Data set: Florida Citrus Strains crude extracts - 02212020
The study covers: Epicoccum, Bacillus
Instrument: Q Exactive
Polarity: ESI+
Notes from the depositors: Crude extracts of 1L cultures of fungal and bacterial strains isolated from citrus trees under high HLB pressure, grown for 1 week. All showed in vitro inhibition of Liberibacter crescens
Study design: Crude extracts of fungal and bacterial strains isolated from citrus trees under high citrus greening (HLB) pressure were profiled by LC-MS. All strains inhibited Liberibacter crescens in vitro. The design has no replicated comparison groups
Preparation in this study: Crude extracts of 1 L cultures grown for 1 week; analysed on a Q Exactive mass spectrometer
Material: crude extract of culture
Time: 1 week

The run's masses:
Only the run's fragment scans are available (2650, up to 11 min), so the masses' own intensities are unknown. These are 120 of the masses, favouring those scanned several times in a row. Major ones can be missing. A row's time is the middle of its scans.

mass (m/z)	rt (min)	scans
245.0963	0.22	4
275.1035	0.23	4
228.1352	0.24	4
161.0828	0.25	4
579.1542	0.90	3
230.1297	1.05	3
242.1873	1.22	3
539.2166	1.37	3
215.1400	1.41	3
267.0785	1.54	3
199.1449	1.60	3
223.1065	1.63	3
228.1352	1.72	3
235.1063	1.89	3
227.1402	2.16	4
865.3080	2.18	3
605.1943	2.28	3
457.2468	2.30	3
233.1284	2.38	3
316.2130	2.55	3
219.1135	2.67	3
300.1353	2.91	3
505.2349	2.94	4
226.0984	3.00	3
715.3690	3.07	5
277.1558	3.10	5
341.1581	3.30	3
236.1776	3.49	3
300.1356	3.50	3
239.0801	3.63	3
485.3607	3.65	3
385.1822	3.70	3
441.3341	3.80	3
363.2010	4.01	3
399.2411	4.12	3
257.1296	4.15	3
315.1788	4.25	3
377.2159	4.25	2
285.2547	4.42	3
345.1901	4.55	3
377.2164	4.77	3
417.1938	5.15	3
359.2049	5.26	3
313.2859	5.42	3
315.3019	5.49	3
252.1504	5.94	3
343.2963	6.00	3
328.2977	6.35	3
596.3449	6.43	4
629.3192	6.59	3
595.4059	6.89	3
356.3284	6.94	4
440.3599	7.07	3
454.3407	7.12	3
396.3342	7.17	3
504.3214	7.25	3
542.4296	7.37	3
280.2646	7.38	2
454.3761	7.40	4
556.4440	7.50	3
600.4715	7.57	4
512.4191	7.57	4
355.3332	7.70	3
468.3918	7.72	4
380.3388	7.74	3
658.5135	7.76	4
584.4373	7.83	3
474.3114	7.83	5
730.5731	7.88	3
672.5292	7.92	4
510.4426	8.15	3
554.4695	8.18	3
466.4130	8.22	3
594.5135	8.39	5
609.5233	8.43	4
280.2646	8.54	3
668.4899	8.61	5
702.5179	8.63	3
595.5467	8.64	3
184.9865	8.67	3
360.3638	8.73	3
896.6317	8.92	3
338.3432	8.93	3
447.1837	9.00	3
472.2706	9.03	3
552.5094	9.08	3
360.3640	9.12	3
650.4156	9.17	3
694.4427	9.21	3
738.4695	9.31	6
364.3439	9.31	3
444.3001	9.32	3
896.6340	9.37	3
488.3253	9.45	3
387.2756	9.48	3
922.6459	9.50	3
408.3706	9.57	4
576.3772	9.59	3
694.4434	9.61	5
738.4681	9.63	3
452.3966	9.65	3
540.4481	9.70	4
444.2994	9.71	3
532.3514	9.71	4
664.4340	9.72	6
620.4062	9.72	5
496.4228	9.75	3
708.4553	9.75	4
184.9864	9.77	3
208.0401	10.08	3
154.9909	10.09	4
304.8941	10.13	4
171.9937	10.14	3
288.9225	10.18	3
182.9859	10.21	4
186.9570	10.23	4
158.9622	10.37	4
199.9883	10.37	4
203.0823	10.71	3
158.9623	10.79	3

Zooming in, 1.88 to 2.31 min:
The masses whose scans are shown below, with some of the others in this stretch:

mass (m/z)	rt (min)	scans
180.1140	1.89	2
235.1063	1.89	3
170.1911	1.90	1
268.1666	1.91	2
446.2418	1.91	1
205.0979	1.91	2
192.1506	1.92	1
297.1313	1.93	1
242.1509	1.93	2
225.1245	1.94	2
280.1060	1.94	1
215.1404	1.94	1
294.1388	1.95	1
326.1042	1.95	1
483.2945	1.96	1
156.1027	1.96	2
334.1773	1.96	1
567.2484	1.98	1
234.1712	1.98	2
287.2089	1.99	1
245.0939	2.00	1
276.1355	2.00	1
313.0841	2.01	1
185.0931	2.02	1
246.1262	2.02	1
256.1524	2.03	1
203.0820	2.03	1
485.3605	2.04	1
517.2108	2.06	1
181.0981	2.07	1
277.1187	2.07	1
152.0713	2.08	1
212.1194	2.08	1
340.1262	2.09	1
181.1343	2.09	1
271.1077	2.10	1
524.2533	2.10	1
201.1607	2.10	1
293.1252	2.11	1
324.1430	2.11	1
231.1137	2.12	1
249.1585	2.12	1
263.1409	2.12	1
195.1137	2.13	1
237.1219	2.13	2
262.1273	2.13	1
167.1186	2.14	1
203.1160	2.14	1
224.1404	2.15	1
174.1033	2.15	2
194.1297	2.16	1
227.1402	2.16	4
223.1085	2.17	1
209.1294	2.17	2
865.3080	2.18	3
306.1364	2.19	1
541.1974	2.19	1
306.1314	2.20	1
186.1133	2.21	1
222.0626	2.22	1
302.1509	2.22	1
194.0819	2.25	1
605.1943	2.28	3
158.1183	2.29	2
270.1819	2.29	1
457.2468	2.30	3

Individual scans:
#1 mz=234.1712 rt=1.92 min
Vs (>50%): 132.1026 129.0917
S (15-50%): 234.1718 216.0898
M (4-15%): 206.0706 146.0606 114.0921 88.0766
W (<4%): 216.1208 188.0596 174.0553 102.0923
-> C11H24NO4+; most likely C11H23NO4 as [M+H]+. No structure assigned.
Chance of each structure for C11H23NO4 [M+H]+: CCCCC(=O)OCCN(CCO)CCO (in silico) (10%); CC(C)CC(=O)OCCN(CCO)CCO (in silico) (5%); none of these (85%)
Peaks: 88.0766 C4H10NO+; 114.0921 C6H12NO+; 129.0917 C7H13O2+; 132.1026 C6H14NO2+; 234.1718 precursor

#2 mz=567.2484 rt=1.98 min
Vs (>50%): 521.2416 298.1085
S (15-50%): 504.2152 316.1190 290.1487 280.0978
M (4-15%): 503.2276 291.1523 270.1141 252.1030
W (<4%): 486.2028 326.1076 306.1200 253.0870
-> Best ion formula, uncertain: C29H35N4O8+.
Peaks: 252.1030 C16H14NO2+; 270.1141 C16H16NO3+; 280.0978 C17H14NO3+; 298.1085 C17H16NO4+; 316.1190 C17H18NO5+; 504.2152 C28H30N3O6+; 521.2416 C28H33N4O6+

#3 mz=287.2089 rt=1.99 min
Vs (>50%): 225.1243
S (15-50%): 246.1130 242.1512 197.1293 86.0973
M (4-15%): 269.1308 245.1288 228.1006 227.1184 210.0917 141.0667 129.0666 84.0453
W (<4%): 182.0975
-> Losses from the precursor: C2H7N to 242.1512. Fragments with one fitting formula: 86.0973 C5H12N+, 84.0453 C4H6NO+.

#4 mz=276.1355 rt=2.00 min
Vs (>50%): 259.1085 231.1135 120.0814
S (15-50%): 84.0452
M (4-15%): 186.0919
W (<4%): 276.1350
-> Composition C14H18N3O3+; not identified further. Likely class: Carboxylic acids and derivatives.
Peaks: 84.0452 C4H6NO+; 120.0814 C8H10N+; 186.0919 C12H12NO+; 231.1135 C13H15N2O2+; 259.1085 C14H15N2O3+; 276.1350 precursor

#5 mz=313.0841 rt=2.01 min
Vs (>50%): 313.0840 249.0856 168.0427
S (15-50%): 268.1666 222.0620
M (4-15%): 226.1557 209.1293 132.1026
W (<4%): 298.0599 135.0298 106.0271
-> Fragments with one fitting formula: 132.1026 C6H14NO2+. Formula candidates: C11H18N2NaO5S+ 0.13.

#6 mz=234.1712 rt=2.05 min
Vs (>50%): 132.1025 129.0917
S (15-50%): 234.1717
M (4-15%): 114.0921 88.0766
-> Composition C11H24NO4+; not identified further.
Peaks: 88.0766 C4H10NO+; 114.0921 C6H12NO+; 129.0917 C7H13O2+; 132.1025 C6H14NO2+; 234.1717 precursor

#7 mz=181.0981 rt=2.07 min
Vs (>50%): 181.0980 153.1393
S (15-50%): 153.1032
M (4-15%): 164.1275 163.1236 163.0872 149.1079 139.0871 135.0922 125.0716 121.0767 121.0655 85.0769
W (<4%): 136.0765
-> Best ion formula, uncertain: C9H13N2O2+.

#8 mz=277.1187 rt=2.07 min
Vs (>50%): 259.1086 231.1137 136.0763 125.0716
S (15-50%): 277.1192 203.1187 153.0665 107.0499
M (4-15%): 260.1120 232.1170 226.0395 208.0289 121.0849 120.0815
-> C14H17N2O4+; most likely C14H16N2O4 as [M+H]+. No structure assigned. Likely class: Carboxylic acids and derivatives.
Peaks: 107.0499 C7H7O+; 120.0815 C8H10N+; 125.0716 C6H9N2O+; 136.0763 C8H10NO+; 153.0665 C7H9N2O2+; 203.1187 C12H15N2O+; 231.1137 C13H15N2O2+; 259.1086 C14H15N2O3+; 277.1192 precursor

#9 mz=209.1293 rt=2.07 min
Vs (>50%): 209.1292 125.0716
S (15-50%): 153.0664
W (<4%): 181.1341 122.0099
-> Composition C11H17N2O2+; not identified further.
Peaks: 125.0716 C6H9N2O+; 153.0664 C7H9N2O2+; 209.1292 precursor

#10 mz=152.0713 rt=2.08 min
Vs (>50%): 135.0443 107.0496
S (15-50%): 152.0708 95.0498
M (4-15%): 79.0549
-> Composition C8H10NO2+; not identified further. Possibly formed in the source.
Peaks: 79.0549 C6H7+; 95.0498 C6H7O+; 107.0496 C7H7O+; 135.0443 C8H7O2+; 152.0708 precursor

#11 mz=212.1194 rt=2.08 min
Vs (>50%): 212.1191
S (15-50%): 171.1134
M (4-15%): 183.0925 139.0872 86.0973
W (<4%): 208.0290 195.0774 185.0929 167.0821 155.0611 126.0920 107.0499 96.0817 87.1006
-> Fragments with one fitting formula: 96.0817 C6H10N+, 86.0973 C5H12N+.

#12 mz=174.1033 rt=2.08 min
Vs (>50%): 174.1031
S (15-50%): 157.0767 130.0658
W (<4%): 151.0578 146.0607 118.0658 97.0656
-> C10H12N3+; most likely C10H11N3 as [M+H]+. No structure assigned.
Peaks: 118.0658 C8H8N+; 130.0658 C9H8N+; 157.0767 C10H9N2+; 174.1031 precursor

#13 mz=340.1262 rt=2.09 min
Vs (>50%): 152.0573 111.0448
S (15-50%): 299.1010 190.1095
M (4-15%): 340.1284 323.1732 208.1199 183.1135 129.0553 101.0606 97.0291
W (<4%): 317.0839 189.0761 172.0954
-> C13H18N5O6+; most likely C13H17N5O6 as [M+H]+. No structure assigned. Likely class: Purine nucleosides.
Chance of each structure for C13H17N5O6 [M+H]+: COC1C(O)C(COC(C)=O)OC1n1cnc2c(=O)nc(N)[nH]c21 (in silico) (6%); COC1C(O)C(CO)OC1n1cnc2c(=O)[nH]c(NC(C)=O)nc21 (4%); COC1OC2C(C(C)O)OC(n3cnc4c(=O)[nH]c(N)nc43)C2O1 (4%); none of these (86%)
Peaks: 97.0291 C5H5O2+; 101.0606 C5H9O2+; 111.0448 C6H7O2+; 129.0553 C6H9O3+; 152.0573 C5H6N5O+; 183.1135 C9H15N2O2+; 190.1095 C9H12N5+; 299.1010 C11H15N4O6+; 340.1284 precursor

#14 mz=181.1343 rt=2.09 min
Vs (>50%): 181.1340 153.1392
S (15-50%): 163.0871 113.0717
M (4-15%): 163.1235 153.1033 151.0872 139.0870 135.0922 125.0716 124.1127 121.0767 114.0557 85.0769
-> Composition C10H17N2O+; not identified further.
Peaks: 85.0769 C4H9N2+; 113.0717 C5H9N2O+; 121.0767 C7H9N2+; 124.1127 C8H14N+; 125.0716 C6H9N2O+; 135.0922 C8H11N2+; 139.0870 C7H11N2O+; 151.0872 C8H11N2O+; 153.1033 C8H13N2O+; 153.1392 C9H17N2+; 163.1235 C10H15N2+; 181.1340 precursor

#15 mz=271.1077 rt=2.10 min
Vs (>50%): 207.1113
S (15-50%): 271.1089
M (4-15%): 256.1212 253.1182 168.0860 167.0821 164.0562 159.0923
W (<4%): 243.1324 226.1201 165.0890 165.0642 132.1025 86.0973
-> Best ion formula, uncertain: C13H16N2NaO3+. This ion alone may not settle the call.

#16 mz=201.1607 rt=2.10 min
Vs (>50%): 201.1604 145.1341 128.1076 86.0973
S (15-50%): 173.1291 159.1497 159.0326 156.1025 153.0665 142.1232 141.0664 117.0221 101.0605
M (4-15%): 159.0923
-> C10H21N2O2+; most likely C10H20N2O2 as [M+H]+. No structure assigned. Likely class: Carboxylic acids and derivatives.
Chance of each structure for C10H20N2O2 [M+H]+: CCC(=O)NCCCCCNC(C)=O (in silico) (9%); 6-acetamido-N-ethylhexanamide, CCNC(=O)CCCCCNC(C)=O (4%); none of these (87%)
Peaks: 86.0973 C5H12N+; 101.0605 C5H9O2+; 128.1076 C7H14NO+; 142.1232 C8H16NO+; 145.1341 C7H17N2O+; 156.1025 C8H14NO2+; 159.1497 C8H19N2O+; 173.1291 C8H17N2O2+; 201.1604 precursor

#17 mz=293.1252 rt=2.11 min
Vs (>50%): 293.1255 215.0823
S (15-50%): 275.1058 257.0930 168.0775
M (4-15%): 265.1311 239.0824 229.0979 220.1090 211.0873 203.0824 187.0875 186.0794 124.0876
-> Fragments with one fitting formula: 168.0775 C7H10N3O2+, 124.0876 C6H10N3+.

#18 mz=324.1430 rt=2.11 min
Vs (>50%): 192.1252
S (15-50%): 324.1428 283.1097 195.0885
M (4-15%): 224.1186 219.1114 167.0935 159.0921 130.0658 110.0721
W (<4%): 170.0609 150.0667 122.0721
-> Fragments with one fitting formula: 167.0935 C7H11N4O+, 130.0658 C9H8N+, 110.0721 C5H8N3+. Formula candidates: C12H18N7O4+ 0.15.

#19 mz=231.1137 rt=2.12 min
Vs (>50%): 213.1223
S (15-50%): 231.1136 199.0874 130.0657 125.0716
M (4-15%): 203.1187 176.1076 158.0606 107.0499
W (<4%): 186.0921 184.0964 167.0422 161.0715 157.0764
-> C13H15N2O2+; most likely C13H14N2O2 as [M+H]+. No structure assigned.
Peaks: 107.0499 C7H7O+; 125.0716 C6H9N2O+; 130.0657 C9H8N+; 158.0606 C10H8NO+; 176.1076 C11H14NO+; 199.0874 C12H11N2O+; 203.1187 C12H15N2O+; 231.1136 precursor

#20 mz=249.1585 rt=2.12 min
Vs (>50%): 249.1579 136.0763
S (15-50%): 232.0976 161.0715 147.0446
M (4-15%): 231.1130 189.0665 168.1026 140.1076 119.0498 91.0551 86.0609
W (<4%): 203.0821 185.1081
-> Fragments with one fitting formula: 140.1076 C8H14NO+, 136.0763 C8H10NO+, 86.0609 C4H8NO+.

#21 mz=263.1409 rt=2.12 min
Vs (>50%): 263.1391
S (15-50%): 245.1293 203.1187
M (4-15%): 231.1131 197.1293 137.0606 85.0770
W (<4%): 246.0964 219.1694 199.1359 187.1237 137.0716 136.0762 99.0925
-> Losses from the precursor: C2H4O2 to 203.1187. Formula candidates: C14H19N2O3+ 0.79. Under C14H19N2O3+: fragments: 245.1293 C14H17N2O2+, 203.1187 C12H15N2O+, 197.1293 C10H17N2O2+, 187.1237 C12H15N2+, 137.0716 C7H9N2O+, 137.0606 C8H9O2+, 136.0762 C8H10NO+, 99.0925 C5H11N2+, 85.0770 C4H9N2+.

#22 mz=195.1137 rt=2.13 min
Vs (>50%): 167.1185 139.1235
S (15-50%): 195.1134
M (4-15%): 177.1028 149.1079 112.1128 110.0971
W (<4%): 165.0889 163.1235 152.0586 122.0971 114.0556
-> Composition C10H15N2O2+; not identified further.
Peaks: 110.0971 C7H12N+; 112.1128 C7H14N+; 139.1235 C8H15N2+; 149.1079 C9H13N2+; 167.1185 C9H15N2O+; 177.1028 C10H13N2O+; 195.1134 precursor

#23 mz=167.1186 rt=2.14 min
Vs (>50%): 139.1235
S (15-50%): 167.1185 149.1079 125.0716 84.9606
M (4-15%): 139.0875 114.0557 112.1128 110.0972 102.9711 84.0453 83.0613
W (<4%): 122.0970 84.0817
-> Composition C9H15N2O+; not identified further. Possibly formed in the source.
Peaks: 83.0613 C4H7N2+; 84.0453 C4H6NO+; 110.0972 C7H12N+; 112.1128 C7H14N+; 125.0716 C6H9N2O+; 139.0875 C7H11N2O+; 139.1235 C8H15N2+; 149.1079 C9H13N2+; 167.1185 precursor

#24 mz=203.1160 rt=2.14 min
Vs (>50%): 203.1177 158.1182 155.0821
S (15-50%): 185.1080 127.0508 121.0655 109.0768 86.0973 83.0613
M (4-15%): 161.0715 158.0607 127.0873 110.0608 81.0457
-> Composition C10H16N2NaO+; not identified further. This ion alone may not settle the call.

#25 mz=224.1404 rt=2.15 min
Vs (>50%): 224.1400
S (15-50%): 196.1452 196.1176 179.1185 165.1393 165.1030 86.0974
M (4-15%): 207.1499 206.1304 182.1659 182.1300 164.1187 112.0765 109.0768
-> Best ion formula, uncertain: C11H18N3O2+.
Peaks: 86.0974 C5H12N+; 109.0768 C6H9N2+; 112.0765 C6H10NO+; 164.1187 C9H14N3+; 165.1030 C9H13N2O+; 165.1393 C10H17N2+; 179.1185 C10H15N2O+; 182.1300 C9H16N3O+; 196.1452 C10H18N3O+; 206.1304 C11H16N3O+; 224.1400 precursor

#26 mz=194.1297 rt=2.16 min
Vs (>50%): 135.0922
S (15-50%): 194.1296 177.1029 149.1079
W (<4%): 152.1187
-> Composition C10H16N3O+; not identified further.
Peaks: 135.0922 C8H11N2+; 149.1079 C9H13N2+; 177.1029 C10H13N2O+; 194.1296 precursor

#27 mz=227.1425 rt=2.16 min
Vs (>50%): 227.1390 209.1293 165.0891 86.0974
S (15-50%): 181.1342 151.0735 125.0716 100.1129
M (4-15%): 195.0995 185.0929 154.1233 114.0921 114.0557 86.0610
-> No annotation.

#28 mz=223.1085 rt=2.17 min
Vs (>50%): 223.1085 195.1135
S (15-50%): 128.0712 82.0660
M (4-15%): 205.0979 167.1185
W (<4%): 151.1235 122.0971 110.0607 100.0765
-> C11H15N2O3+; most likely C11H14N2O3 as [M+H]+. No structure assigned. Likely class: Carboxylic acids and derivatives.
Peaks: 82.0660 C5H8N+; 128.0712 C6H10NO2+; 167.1185 C9H15N2O+; 195.1135 C10H15N2O2+; 205.0979 C11H13N2O2+; 223.1085 precursor

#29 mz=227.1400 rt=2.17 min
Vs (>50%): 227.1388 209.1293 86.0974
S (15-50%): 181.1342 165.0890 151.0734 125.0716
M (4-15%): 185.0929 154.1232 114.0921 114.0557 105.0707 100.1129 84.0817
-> C11H19N2O3+; most likely C11H18N2O3 as [M+H]+. No structure assigned.
Peaks: 84.0817 C5H10N+; 86.0974 C5H12N+; 100.1129 C6H14N+; 105.0707 C8H9+; 114.0557 C5H8NO2+; 114.0921 C6H12NO+; 125.0716 C6H9N2O+; 154.1232 C9H16NO+; 181.1342 C10H17N2O+; 185.0929 C8H13N2O3+; 209.1293 C11H17N2O2+; 227.1388 precursor

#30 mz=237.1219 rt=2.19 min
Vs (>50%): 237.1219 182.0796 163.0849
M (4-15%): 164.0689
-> C10H18N2NaO3+; most likely C10H18N2O3 as [M+Na]+. No structure assigned. Likely class: Carboxylic acids and derivatives.
Peaks: 163.0849 C7H12N2NaO+; 164.0689 C7H11NNaO2+; 182.0796 C7H13NNaO3+; 237.1219 precursor

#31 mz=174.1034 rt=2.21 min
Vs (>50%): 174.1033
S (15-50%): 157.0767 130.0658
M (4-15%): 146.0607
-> C10H12N3+; most likely C10H11N3 as [M+H]+. No structure assigned.
Peaks: 130.0658 C9H8N+; 157.0767 C10H9N2+; 174.1033 precursor

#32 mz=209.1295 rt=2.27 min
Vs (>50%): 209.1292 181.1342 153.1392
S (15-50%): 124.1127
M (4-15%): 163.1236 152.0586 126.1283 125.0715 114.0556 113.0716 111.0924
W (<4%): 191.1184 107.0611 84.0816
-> Elutes with scan 29, and together they fit one molecule, C11H18N2O3, as [M+H]+ there and [M+H-H2O]+ here. That would make the ion C11H17N2O2+.
Peaks: 111.0924 C6H11N2+; 113.0716 C5H9N2O+; 114.0556 C5H8NO2+; 124.1127 C8H14N+; 125.0715 C6H9N2O+; 126.1283 C8H16N+; 153.1392 C9H17N2+; 163.1236 C10H15N2+; 181.1342 C10H17N2O+; 209.1292 precursor

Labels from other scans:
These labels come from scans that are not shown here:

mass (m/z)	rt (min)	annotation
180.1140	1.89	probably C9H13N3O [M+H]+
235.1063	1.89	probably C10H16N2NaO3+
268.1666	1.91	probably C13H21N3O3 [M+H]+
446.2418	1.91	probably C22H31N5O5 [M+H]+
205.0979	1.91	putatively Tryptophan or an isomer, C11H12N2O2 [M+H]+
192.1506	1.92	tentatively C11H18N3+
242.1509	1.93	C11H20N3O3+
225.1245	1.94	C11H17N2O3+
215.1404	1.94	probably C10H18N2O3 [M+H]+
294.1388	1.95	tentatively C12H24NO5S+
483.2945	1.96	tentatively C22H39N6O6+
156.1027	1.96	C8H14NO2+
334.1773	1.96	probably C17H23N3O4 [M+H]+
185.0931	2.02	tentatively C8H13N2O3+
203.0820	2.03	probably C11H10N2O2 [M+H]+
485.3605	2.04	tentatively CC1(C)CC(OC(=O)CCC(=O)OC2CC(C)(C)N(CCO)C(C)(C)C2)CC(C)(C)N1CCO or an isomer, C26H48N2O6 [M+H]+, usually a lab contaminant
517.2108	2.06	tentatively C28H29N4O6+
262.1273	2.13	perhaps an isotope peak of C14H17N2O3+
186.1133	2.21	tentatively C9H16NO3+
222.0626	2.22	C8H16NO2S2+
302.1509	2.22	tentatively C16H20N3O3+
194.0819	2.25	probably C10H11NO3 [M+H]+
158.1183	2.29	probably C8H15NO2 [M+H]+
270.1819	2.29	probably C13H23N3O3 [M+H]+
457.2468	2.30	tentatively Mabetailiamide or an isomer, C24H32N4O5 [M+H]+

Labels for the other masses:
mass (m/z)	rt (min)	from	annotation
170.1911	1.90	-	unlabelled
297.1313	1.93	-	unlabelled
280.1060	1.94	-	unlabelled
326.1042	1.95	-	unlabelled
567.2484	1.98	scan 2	tentatively C29H35N4O8+
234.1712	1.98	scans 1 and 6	probably C11H23NO4 [M+H]+
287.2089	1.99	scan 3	unlabelled
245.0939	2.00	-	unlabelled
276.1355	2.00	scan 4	C14H18N3O3+
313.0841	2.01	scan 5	unlabelled
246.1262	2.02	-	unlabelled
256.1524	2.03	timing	probably [M+Na]+ of the molecule that gives 234.1712 (C11H23NO4)
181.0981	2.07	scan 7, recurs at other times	tentatively C9H13N2O2+ (perhaps background, or a peak's tail)
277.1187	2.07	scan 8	probably C14H16N2O4 [M+H]+
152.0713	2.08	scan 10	C8H10NO2+
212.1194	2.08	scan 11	unlabelled
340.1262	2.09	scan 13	probably C13H17N5O6 [M+H]+
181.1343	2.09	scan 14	C10H17N2O+
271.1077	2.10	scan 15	tentatively C13H16N2NaO3+
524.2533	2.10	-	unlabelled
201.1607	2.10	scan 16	probably C10H20N2O2 [M+H]+
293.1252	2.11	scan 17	unlabelled
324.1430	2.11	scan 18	unlabelled
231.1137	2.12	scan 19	probably C13H14N2O2 [M+H]+
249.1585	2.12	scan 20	unlabelled
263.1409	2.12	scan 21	unlabelled
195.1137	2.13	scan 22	C10H15N2O2+
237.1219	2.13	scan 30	probably C10H18N2O3 [M+Na]+
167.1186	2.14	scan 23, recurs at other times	C9H15N2O+ (perhaps background, or a peak's tail)
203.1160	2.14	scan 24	probably C10H16N2NaO+
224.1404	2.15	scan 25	tentatively C11H18N3O2+
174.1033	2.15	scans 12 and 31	probably C10H11N3 [M+H]+
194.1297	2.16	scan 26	C10H16N3O+
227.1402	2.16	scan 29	probably C11H18N2O3 [M+H]+
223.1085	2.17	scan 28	probably C11H14N2O3 [M+H]+
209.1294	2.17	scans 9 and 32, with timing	probably [M+H-H2O]+ of the molecule that gives 227.1402 (C11H18N2O3)
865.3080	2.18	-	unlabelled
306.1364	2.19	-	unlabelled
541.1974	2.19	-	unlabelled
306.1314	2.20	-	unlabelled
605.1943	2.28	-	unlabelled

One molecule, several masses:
- At 1.98 min, 2 masses probably come from one molecule, C11H23NO4: 234.1712 [M+H]+ and 256.1524 [M+Na]+.
- At 2.16 min, 2 masses probably come from one molecule, C11H18N2O3: 227.1402 [M+H]+ and 209.1294 [M+H-H2O]+.